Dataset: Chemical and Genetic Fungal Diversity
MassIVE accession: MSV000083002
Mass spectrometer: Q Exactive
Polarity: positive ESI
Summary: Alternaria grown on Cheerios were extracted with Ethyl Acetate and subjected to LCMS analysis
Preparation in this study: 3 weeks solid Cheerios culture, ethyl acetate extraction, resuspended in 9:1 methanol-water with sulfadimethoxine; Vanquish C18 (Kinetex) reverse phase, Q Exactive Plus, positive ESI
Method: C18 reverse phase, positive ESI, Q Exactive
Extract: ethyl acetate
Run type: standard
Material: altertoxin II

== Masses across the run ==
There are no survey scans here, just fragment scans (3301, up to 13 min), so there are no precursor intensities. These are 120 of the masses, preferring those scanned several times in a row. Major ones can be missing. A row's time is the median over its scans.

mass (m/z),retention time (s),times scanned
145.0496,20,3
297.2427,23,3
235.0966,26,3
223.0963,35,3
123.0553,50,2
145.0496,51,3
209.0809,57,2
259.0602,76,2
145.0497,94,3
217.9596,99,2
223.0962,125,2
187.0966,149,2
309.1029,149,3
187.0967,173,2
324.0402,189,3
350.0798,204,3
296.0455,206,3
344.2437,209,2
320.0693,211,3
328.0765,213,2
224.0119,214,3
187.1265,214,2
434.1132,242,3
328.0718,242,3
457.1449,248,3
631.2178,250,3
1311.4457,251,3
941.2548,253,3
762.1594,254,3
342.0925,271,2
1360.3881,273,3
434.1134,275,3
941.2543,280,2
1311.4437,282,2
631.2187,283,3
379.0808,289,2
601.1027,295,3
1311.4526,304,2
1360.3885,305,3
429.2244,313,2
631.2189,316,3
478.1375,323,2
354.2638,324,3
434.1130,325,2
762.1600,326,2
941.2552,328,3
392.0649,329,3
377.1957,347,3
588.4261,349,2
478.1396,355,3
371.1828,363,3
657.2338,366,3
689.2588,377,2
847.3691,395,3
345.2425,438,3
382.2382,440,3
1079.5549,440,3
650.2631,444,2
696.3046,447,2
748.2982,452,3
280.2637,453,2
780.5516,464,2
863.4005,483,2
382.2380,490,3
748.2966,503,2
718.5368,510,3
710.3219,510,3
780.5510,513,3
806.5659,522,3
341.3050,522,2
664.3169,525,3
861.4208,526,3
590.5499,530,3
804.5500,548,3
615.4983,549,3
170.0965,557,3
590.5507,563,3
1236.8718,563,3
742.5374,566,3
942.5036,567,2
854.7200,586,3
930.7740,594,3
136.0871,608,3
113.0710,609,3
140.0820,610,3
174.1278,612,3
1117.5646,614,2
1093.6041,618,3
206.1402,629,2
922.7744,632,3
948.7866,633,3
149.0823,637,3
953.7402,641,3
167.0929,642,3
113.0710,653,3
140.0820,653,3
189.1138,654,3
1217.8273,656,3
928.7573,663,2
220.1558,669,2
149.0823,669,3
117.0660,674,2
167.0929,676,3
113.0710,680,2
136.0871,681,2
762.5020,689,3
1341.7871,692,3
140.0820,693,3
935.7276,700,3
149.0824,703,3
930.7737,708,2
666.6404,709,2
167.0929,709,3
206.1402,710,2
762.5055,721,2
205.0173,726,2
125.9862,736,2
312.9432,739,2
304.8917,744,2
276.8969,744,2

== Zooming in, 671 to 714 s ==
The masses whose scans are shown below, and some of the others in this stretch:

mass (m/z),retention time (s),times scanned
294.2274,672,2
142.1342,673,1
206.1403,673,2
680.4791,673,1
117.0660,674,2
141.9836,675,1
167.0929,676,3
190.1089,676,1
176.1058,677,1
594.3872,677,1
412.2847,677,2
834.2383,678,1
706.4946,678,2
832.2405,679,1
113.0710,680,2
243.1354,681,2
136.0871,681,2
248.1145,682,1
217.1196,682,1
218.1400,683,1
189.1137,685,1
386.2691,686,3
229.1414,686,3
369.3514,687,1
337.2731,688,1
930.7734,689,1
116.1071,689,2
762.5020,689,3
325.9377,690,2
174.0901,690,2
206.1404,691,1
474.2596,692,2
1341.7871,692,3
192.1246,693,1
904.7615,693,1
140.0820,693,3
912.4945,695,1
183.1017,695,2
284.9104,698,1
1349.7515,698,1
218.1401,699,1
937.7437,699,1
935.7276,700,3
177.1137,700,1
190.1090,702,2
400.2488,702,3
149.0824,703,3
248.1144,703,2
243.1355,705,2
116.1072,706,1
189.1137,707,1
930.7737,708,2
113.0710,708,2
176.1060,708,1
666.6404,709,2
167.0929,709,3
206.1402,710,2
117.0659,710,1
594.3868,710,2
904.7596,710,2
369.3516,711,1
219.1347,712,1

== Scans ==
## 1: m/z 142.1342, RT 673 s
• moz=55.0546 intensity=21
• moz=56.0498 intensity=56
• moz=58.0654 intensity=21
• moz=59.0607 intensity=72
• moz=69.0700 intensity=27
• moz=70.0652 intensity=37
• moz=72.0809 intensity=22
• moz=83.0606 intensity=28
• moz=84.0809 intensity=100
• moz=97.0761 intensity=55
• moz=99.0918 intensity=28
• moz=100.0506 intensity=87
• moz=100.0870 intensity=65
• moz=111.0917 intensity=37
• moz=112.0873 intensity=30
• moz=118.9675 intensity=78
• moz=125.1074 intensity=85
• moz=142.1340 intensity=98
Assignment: Composition C7H16N3+; not identified further. (p = 0.96).
Peaks:
55.0546 C4H7+
56.0498 C3H6N+
58.0654 C3H8N+
59.0607 C2H7N2+
69.0700 C5H9+
70.0652 C4H8N+
72.0809 C4H10N+
83.0606 C4H7N2+
84.0809 C5H10N+
97.0761 C5H9N2+
99.0918 C5H11N2+
100.0870 C4H10N3+
111.0917 C6H11N2+
112.0873 C5H10N3+
125.1074 C7H13N2+
142.1340 C7H16N3+ (precursor)

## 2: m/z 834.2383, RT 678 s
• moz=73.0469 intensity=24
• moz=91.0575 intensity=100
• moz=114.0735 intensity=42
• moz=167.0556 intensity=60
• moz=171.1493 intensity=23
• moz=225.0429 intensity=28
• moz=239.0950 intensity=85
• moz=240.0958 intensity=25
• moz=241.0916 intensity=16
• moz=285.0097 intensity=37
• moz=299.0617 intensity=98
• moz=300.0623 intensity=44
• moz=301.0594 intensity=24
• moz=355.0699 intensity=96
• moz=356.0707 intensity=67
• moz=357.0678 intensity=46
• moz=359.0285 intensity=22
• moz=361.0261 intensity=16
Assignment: By mass alone: 171.1493 C9H19N2O+.

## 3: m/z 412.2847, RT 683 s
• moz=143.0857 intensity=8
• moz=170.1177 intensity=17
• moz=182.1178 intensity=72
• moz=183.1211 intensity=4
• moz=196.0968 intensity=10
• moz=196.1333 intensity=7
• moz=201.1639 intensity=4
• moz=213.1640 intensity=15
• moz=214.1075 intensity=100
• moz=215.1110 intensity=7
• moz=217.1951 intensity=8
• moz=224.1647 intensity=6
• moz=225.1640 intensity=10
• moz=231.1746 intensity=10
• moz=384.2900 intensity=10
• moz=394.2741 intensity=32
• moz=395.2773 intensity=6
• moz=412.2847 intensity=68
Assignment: Composition C26H38NO3+; not identified further. (p = 0.99).
Peaks:
143.0857 C11H11+
170.1177 C9H16NO2+
182.1178 C10H16NO2+
196.0968 C10H14NO3+
196.1333 C11H18NO2+
201.1639 C15H21+
213.1640 C16H21+
217.1951 C16H25+
224.1647 C13H22NO2+
225.1640 C17H21+
231.1746 C16H23O+
384.2900 C25H38NO2+
394.2741 C26H36NO2+
412.2847 C26H38NO3+ (precursor)

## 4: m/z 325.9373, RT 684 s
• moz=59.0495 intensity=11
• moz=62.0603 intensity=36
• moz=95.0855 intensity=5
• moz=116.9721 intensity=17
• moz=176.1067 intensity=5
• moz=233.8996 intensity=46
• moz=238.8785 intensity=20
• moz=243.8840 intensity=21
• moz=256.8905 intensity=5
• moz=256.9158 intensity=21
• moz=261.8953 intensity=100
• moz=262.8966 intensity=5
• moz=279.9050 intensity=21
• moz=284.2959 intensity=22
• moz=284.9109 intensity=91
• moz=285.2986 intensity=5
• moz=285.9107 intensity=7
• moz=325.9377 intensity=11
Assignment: Reads as inorganic or metal-containing ion. (p = 0.80)

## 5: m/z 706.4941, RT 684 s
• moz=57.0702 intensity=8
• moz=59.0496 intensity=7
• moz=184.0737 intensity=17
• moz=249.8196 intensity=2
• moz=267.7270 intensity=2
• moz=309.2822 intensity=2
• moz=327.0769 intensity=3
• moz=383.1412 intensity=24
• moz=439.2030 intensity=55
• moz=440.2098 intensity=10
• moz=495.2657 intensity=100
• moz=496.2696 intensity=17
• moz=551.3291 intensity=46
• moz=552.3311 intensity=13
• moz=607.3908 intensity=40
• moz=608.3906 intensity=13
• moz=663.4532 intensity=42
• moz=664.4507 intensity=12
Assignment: By mass alone: 59.0496 C3H7O+, 57.0702 C4H9+.

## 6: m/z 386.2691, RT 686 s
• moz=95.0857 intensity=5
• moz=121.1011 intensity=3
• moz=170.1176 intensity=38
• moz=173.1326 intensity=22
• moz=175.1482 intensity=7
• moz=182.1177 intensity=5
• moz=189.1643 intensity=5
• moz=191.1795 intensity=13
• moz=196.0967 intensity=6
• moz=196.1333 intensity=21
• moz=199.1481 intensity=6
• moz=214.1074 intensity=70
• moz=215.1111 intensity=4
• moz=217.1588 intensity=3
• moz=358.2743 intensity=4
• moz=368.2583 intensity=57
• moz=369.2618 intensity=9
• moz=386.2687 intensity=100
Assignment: Likely formula C24H35NO3 ([M+H]+, ion C24H36NO3+). (p = 0.92).
Peaks:
95.0857 C7H11+
121.1011 C9H13+
170.1176 C9H16NO2+
173.1326 C13H17+
175.1482 C13H19+
182.1177 C10H16NO2+
189.1643 C14H21+
191.1795 C14H23+
196.0967 C10H14NO3+
196.1333 C11H18NO2+
199.1481 C15H19+
217.1588 C15H21O+
358.2743 C23H36NO2+
368.2583 C24H34NO2+
386.2687 C24H36NO3+ (precursor)

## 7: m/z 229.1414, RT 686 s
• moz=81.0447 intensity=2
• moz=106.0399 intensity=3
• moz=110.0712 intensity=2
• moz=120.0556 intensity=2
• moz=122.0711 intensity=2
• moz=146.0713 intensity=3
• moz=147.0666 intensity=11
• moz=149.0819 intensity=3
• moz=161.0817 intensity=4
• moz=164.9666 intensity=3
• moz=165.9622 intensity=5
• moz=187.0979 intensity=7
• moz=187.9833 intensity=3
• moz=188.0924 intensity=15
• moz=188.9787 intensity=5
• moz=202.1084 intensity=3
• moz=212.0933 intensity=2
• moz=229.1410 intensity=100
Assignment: Tentative composition C10H22NaO4+. This ion alone may not settle the call.

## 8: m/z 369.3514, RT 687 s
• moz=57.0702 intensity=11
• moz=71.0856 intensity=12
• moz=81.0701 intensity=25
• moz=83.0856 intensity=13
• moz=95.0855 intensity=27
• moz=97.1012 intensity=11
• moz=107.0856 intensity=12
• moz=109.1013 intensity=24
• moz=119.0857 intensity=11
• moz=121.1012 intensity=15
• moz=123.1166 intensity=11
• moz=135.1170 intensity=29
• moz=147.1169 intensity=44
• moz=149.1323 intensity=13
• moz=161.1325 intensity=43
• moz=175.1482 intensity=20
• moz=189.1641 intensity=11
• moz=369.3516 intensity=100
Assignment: Composition C27H45+; not identified further. (p = 1.00).
Peaks:
57.0702 C4H9+
71.0856 C5H11+
81.0701 C6H9+
83.0856 C6H11+
95.0855 C7H11+
97.1012 C7H13+
107.0856 C8H11+
109.1013 C8H13+
119.0857 C9H11+
121.1012 C9H13+
123.1166 C9H15+
135.1170 C10H15+
147.1169 C11H15+
149.1323 C11H17+
161.1325 C12H17+
175.1482 C13H19+
189.1641 C14H21+
369.3516 C27H45+ (precursor)

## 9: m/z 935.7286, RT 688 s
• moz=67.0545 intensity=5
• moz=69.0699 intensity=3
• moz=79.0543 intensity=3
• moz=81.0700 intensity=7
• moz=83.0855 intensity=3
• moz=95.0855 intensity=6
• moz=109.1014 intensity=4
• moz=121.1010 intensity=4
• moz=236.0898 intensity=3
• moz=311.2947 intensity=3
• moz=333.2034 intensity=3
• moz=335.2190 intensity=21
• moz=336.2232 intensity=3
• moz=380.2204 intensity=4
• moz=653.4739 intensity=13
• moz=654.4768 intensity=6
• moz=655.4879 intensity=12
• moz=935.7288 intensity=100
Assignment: Tentative composition C57H100NaO8+.
Peaks:
67.0545 C5H7+
69.0699 C5H9+
79.0543 C6H7+
81.0700 C6H9+
83.0855 C6H11+
95.0855 C7H11+
109.1014 C8H13+
121.1010 C9H13+
311.2947 C20H39O2+
333.2034 C18H30NaO4+
335.2190 C18H32NaO4+
380.2204 C21H32O6+•
653.4739 C39H66NaO6+
935.7288 C57H100NaO8+ (precursor)

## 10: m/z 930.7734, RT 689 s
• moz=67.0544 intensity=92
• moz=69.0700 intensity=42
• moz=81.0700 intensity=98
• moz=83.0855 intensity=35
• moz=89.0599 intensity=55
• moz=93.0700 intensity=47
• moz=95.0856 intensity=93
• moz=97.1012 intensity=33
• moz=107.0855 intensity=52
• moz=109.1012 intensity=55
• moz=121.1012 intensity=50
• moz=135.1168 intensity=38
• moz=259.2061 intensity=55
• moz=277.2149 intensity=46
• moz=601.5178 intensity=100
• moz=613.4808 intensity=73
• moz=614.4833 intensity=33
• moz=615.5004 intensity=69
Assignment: Likely formula C57H100O8 ([M+NH4]+, ion C57H104NO8+). (p = 0.86).
Peaks:
67.0544 C5H7+
69.0700 C5H9+
81.0700 C6H9+
83.0855 C6H11+
93.0700 C7H9+
95.0856 C7H11+
97.1012 C7H13+
107.0855 C8H11+
109.1012 C8H13+
121.1012 C9H13+
135.1168 C10H15+
259.2061 C18H27O+
601.5178 C39H69O4+
613.4808 C39H65O5+
615.5004 C39H67O5+

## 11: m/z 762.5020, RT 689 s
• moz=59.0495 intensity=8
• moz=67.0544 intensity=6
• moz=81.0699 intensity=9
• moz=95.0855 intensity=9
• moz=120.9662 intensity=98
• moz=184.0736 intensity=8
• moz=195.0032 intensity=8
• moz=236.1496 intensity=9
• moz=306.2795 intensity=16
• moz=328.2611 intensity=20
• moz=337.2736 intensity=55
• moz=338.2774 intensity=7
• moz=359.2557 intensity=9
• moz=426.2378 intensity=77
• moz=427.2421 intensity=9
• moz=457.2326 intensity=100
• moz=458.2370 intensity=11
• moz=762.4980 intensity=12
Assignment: [M+Na]+ of C41H74NO8P; a weak lead is LNAPE 18:2/N-18:2, CCCCCC=CCC=CCCCCCCCC(=O)NCCOP(=O)(O)OCC(O)COC(=O)CCCCCCCC=CCC=CCCCCC or something close to it. (p = 0.70).
Possible structures for C41H74NO8P [M+Na]+ (probability):
LNAPE 18:2/N-18:2, CCCCCC=CCC=CCCCCCCCC(=O)NCCOP(=O)(O)OCC(O)COC(=O)CCCCCCCC=CCC=CCCCCC 0.35
other 0.65
Peaks:
59.0495 C3H7O+
67.0544 C5H7+
81.0699 C6H9+
95.0855 C7H11+
195.0032 C3H9NaO6P+
236.1496 C10H22NO5+
306.2795 C20H36NO+
328.2611 C20H35NNaO+
337.2736 C21H37O3+
359.2557 C21H36NaO3+
426.2378 C20H38NNaO5P+
457.2326 C21H39NaO7P+
762.4980 C41H74NNaO8P+ (precursor)

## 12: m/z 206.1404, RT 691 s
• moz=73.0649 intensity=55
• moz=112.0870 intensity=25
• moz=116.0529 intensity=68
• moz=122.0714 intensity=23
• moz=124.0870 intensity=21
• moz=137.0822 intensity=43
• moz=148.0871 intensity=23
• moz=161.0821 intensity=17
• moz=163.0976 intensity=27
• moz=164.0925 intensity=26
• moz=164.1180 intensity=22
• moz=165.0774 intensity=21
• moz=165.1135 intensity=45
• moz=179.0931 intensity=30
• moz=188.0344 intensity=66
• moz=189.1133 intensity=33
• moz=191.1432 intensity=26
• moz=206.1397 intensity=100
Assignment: Tentative composition C10H16N5+. This ion alone may not settle the call. (p = 0.80).
Peaks:
112.0870 C5H10N3+
122.0714 C6H8N3+
124.0870 C6H10N3+
137.0822 C6H9N4+
148.0871 C8H10N3+
161.0821 C8H9N4+
163.0976 C8H11N4+
164.0925 C7H10N5+
164.1180 C9H14N3+
165.1135 C8H13N4+
189.1133 C10H13N4+
206.1397 C10H16N5+ (precursor)

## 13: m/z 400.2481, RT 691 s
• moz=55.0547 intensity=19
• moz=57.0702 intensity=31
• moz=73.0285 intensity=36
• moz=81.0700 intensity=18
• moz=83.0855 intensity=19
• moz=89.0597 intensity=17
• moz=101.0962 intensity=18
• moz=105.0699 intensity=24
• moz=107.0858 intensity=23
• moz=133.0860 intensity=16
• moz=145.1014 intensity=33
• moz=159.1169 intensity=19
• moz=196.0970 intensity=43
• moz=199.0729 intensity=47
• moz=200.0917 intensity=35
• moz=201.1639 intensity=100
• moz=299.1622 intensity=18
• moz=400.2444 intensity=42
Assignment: Likely formula C24H33NO4 ([M+H]+, ion C24H34NO4+). (p = 0.83).
Peaks:
55.0547 C4H7+
57.0702 C4H9+
73.0285 C3H5O2+
81.0700 C6H9+
83.0855 C6H11+
101.0962 C6H13O+
105.0699 C8H9+
107.0858 C8H11+
145.1014 C11H13+
159.1169 C12H15+
196.0970 C10H14NO3+
200.0917 C9H14NO4+
201.1639 C15H21+
400.2444 C24H34NO4+ (precursor)

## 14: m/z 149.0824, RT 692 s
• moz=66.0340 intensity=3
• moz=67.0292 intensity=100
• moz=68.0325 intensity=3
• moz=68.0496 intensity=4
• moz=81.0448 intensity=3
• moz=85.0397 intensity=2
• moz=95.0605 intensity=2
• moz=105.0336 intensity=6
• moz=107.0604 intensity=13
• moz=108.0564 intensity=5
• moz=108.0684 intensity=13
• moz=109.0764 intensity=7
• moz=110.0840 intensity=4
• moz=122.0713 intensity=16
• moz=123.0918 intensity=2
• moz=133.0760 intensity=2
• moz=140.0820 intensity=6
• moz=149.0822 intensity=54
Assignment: Likely formula C7H8N4 ([M+H]+, ion C7H9N4+). (p = 0.80).
Possible structures for C7H8N4 [M+H]+ (probability):
(4,6-Dimethylpyrimidin-2-yl)cyanamide, Cc1cc(C)nc(NC#N)n1 0.18
(2,6-dimethylpyrimidin-4-yl)cyanamide, Cc1cc(NC#N)nc(C)n1 0.10
5,7-dimethyl-[1,2,4]triazolo[1,5-a]pyrimidine, Cc1cc(C)n2ncnc2n1 0.06
other 0.66
Peaks:
67.0292 C3H3N2+
107.0604 C6H7N2+
108.0564 C5H6N3+
108.0684 C6H8N2+•
109.0764 C6H9N2+
122.0713 C6H8N3+
149.0822 C7H9N4+ (precursor)

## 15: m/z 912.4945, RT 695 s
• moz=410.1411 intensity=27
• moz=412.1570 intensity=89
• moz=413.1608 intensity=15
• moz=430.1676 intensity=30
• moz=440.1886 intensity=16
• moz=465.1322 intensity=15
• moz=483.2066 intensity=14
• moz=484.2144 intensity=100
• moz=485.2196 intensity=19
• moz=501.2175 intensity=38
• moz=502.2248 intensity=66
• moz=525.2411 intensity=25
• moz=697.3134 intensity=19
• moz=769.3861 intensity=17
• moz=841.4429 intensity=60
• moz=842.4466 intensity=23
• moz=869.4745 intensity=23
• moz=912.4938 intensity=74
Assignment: Unknown.

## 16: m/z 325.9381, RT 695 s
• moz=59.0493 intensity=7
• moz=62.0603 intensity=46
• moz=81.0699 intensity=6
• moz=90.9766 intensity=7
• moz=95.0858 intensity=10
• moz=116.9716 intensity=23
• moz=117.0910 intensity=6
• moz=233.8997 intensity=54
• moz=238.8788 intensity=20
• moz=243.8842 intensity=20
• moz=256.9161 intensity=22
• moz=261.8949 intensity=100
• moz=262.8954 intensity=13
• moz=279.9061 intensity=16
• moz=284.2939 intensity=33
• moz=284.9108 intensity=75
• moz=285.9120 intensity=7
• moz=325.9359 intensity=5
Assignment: Reads as inorganic or metal-containing ion. (p = 0.80)

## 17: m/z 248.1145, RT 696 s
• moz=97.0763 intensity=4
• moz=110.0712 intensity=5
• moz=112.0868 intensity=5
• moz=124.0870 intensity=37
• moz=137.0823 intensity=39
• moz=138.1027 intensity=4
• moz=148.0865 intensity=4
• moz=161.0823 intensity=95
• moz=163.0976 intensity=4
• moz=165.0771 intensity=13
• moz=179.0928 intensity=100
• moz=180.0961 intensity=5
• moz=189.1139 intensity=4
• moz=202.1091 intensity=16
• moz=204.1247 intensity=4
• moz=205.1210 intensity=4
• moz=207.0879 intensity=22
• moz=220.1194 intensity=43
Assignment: Mass differences fit CO to 220.1194, CH2O2 to 202.1091. Tentative formulas, best first: C11H14N5O2+, score 0.89. Top candidate: [M+H]+ of C11H13N5O2. Assuming C11H14N5O2+: fragments: 220.1194 C10H14N5O+, 207.0879 C9H11N4O2+, 204.1247 C10H14N5+, 202.1091 C10H12N5+, 189.1139 C10H13N4+, 179.0928 C8H11N4O+, 165.0771 C7H9N4O+, 161.0823 C8H9N4+, 137.0823 C6H9N4+, 124.0870 C6H10N3+, 112.0868 C5H10N3+, 110.0712 C5H8N3+, 97.0763 C5H9N2+.

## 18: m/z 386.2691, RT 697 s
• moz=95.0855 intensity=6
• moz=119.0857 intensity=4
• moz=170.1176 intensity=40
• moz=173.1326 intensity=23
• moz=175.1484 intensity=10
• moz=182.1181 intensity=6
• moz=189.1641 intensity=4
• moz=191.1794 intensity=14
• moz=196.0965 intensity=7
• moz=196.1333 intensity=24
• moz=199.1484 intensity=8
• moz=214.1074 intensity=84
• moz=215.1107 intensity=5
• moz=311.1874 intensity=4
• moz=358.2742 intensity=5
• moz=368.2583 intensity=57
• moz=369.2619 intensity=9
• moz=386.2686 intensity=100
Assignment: Likely formula C24H35NO3 ([M+H]+, ion C24H36NO3+). (p = 0.92).
Peaks:
95.0855 C7H11+
119.0857 C9H11+
170.1176 C9H16NO2+
173.1326 C13H17+
175.1484 C13H19+
182.1181 C10H16NO2+
189.1641 C14H21+
191.1794 C14H23+
196.0965 C10H14NO3+
196.1333 C11H18NO2+
199.1484 C15H19+
358.2742 C23H36NO2+
368.2583 C24H34NO2+
386.2686 C24H36NO3+ (precursor)

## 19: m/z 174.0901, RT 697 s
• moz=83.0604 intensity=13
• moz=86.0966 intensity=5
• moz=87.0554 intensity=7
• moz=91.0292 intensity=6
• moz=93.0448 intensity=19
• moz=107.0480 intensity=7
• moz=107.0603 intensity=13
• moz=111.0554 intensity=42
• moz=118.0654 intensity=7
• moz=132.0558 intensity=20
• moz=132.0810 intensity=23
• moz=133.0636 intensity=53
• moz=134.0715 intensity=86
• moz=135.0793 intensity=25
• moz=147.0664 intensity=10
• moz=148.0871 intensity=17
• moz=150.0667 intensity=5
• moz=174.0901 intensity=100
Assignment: By mass alone: 147.0664 C7H7N4+, 134.0715 C7H8N3+, 132.0810 C9H10N+, 132.0558 C7H6N3+, 118.0654 C8H8N+, 107.0603 C6H7N2+, 86.0966 C5H12N+.

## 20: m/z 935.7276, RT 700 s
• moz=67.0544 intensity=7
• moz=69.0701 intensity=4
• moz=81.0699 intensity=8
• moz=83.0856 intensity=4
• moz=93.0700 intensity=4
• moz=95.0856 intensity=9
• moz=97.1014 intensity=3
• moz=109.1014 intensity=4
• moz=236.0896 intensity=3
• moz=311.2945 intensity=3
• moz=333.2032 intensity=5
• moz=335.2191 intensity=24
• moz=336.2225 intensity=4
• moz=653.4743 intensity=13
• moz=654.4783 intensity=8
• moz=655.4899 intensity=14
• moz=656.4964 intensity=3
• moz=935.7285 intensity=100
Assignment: Tentative composition C57H100NaO8+.
Peaks:
67.0544 C5H7+
69.0701 C5H9+
81.0699 C6H9+
83.0856 C6H11+
93.0700 C7H9+
95.0856 C7H11+
97.1014 C7H13+
109.1014 C8H13+
311.2945 C20H39O2+
333.2032 C18H30NaO4+
335.2191 C18H32NaO4+
653.4743 C39H66NaO6+
655.4899 C39H68NaO6+
935.7285 C57H100NaO8+ (precursor)

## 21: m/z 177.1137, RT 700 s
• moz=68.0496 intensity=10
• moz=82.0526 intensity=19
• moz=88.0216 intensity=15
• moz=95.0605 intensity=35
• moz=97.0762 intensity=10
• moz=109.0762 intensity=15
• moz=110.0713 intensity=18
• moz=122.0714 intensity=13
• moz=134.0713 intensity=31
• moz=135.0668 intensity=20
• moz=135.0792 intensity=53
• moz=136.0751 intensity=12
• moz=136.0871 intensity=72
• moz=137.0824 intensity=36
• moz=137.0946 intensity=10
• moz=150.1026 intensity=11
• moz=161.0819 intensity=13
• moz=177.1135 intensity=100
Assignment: Tentative composition C9H13N4+. (p = 0.59).
Peaks:
68.0496 C4H6N+
95.0605 C5H7N2+
97.0762 C5H9N2+
109.0762 C6H9N2+
110.0713 C5H8N3+
122.0714 C6H8N3+
134.0713 C7H8N3+
135.0668 C6H7N4+
135.0792 C7H9N3+•
136.0751 C6H8N4+•
136.0871 C7H10N3+
137.0824 C6H9N4+
137.0946 C7H11N3+•
150.1026 C8H12N3+
161.0819 C8H9N4+
177.1135 C9H13N4+ (precursor)

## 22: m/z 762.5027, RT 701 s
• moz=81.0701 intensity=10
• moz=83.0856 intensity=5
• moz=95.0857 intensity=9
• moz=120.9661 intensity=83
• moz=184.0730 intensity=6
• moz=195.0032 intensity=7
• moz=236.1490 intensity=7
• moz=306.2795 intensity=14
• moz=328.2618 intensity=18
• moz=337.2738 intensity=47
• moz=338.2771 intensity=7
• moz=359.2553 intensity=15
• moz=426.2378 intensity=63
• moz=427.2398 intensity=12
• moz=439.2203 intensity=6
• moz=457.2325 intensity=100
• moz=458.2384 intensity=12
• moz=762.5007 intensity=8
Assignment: Likely LNAPE 18:2/N-18:2, CCCCCC=CCC=CCCCCCCCC(=O)NCCOP(=O)(O)OCC(O)COC(=O)CCCCCCCC=CCC=CCCCCC or a close isomer (C41H74NO8P, [M+Na]+). (p = 0.70).
Possible structures for C41H74NO8P [M+Na]+ (probability):
LNAPE 18:2/N-18:2, CCCCCC=CCC=CCCCCCCCC(=O)NCCOP(=O)(O)OCC(O)COC(=O)CCCCCCCC=CCC=CCCCCC 0.35
other 0.65
Peaks:
81.0701 C6H9+
83.0856 C6H11+
95.0857 C7H11+
195.0032 C3H9NaO6P+
236.1490 C10H22NO5+
306.2795 C20H36NO+
328.2618 C20H35NNaO+
337.2738 C21H37O3+
359.2553 C21H36NaO3+
426.2378 C20H38NNaO5P+
457.2325 C21H39NaO7P+
762.5007 C41H74NNaO8P+ (precursor)

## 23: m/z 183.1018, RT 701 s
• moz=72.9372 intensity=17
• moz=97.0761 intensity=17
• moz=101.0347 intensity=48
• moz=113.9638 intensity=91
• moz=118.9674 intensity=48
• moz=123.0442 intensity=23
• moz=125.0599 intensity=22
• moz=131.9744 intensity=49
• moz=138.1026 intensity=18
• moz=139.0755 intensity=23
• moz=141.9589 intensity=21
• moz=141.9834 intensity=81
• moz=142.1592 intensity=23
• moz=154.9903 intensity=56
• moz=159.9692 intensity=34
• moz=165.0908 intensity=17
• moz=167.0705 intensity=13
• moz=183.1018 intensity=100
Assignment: Likely formula C10H14O3 ([M+H]+, ion C10H15O3+). Much of the strong signal is not assigned to this ion.

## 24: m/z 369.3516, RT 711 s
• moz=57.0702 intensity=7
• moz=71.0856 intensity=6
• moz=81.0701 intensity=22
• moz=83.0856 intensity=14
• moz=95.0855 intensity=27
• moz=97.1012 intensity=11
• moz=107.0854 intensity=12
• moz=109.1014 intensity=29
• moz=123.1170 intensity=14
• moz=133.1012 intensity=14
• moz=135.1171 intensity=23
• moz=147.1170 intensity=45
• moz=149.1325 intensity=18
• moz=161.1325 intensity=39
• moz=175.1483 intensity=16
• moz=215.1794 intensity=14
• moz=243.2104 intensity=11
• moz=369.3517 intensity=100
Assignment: Composition C27H45+; not identified further. (p = 1.00).
Peaks:
57.0702 C4H9+
71.0856 C5H11+
81.0701 C6H9+
83.0856 C6H11+
95.0855 C7H11+
97.1012 C7H13+
107.0854 C8H11+
109.1014 C8H13+
123.1170 C9H15+
133.1012 C10H13+
135.1171 C10H15+
147.1170 C11H15+
149.1325 C11H17+
161.1325 C12H17+
175.1483 C13H19+
215.1794 C16H23+
243.2104 C18H27+
369.3517 C27H45+ (precursor)

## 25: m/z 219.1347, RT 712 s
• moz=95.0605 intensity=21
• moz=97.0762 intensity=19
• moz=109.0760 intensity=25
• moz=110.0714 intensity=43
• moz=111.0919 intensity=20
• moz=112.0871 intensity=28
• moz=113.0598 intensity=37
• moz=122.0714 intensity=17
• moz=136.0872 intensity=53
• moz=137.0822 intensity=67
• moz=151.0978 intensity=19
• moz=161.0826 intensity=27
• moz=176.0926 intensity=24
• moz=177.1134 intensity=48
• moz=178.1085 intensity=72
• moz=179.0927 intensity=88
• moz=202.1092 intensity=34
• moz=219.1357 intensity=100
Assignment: Composition C10H15N6+; not identified further. (p = 0.97).
Peaks:
95.0605 C5H7N2+
97.0762 C5H9N2+
109.0760 C6H9N2+
110.0714 C5H8N3+
111.0919 C6H11N2+
112.0871 C5H10N3+
122.0714 C6H8N3+
136.0872 C7H10N3+
137.0822 C6H9N4+
151.0978 C7H11N4+
161.0826 C8H9N4+
176.0926 C8H10N5+
178.1085 C8H12N5+
202.1092 C10H12N5+
219.1357 C10H15N6+ (precursor)

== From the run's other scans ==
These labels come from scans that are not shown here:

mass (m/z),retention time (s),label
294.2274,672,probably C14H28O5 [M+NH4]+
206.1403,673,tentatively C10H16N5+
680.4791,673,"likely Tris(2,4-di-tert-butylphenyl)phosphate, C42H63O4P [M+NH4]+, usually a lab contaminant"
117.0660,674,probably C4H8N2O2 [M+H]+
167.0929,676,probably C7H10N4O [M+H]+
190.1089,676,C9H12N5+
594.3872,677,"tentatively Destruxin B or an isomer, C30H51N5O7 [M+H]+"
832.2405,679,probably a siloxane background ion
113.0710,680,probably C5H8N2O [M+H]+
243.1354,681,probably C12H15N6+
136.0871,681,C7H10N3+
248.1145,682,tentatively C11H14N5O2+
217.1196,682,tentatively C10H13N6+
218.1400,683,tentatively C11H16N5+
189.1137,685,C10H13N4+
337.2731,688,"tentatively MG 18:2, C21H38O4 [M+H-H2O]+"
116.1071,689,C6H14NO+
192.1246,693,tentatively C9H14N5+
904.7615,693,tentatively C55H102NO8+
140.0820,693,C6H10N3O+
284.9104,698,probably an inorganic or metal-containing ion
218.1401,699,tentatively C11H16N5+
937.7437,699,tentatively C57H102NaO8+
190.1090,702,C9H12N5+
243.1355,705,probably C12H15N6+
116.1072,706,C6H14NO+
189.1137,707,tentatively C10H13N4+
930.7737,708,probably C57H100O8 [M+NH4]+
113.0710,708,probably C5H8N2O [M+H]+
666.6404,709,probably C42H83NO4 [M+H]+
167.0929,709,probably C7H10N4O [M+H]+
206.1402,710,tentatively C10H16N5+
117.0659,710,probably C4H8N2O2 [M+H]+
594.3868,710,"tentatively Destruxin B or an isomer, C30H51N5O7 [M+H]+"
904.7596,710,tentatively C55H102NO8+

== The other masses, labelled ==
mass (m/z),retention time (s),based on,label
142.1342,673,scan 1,C7H16N3+
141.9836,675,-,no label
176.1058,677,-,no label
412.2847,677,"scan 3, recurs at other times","C26H38NO3+ (perhaps background, or a peak's tail)"
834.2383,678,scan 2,no label
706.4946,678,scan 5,no label
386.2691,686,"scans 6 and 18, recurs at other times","probably C24H35NO3 [M+H]+ (perhaps background, or a peak's tail)"
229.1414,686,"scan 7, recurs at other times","tentatively C10H22NaO4+ (perhaps background, or a peak's tail)"
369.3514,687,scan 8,C27H45+
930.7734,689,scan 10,probably C57H100O8 [M+NH4]+
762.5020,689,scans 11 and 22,"likely LNAPE 18:2/N-18:2 or an isomer, C41H74NO8P [M+Na]+"
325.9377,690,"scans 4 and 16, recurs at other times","probably an inorganic or metal-containing ion (perhaps background, or a peak's tail)"
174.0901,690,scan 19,no label
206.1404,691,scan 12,tentatively C10H16N5+
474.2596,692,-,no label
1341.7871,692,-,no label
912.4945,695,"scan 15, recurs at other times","no label (perhaps background, or a peak's tail)"
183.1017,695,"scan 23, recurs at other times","probably C10H14O3 [M+H]+ (the spectrum may be mixed) (perhaps background, or a peak's tail)"
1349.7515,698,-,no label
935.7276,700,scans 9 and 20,tentatively C57H100NaO8+
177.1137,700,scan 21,tentatively C9H13N4+
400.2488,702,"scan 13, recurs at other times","probably C24H33NO4 [M+H]+ (perhaps background, or a peak's tail)"
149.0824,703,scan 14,probably C7H8N4 [M+H]+
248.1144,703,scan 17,no label
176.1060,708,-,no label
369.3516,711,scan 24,C27H45+
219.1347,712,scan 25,C10H15N6+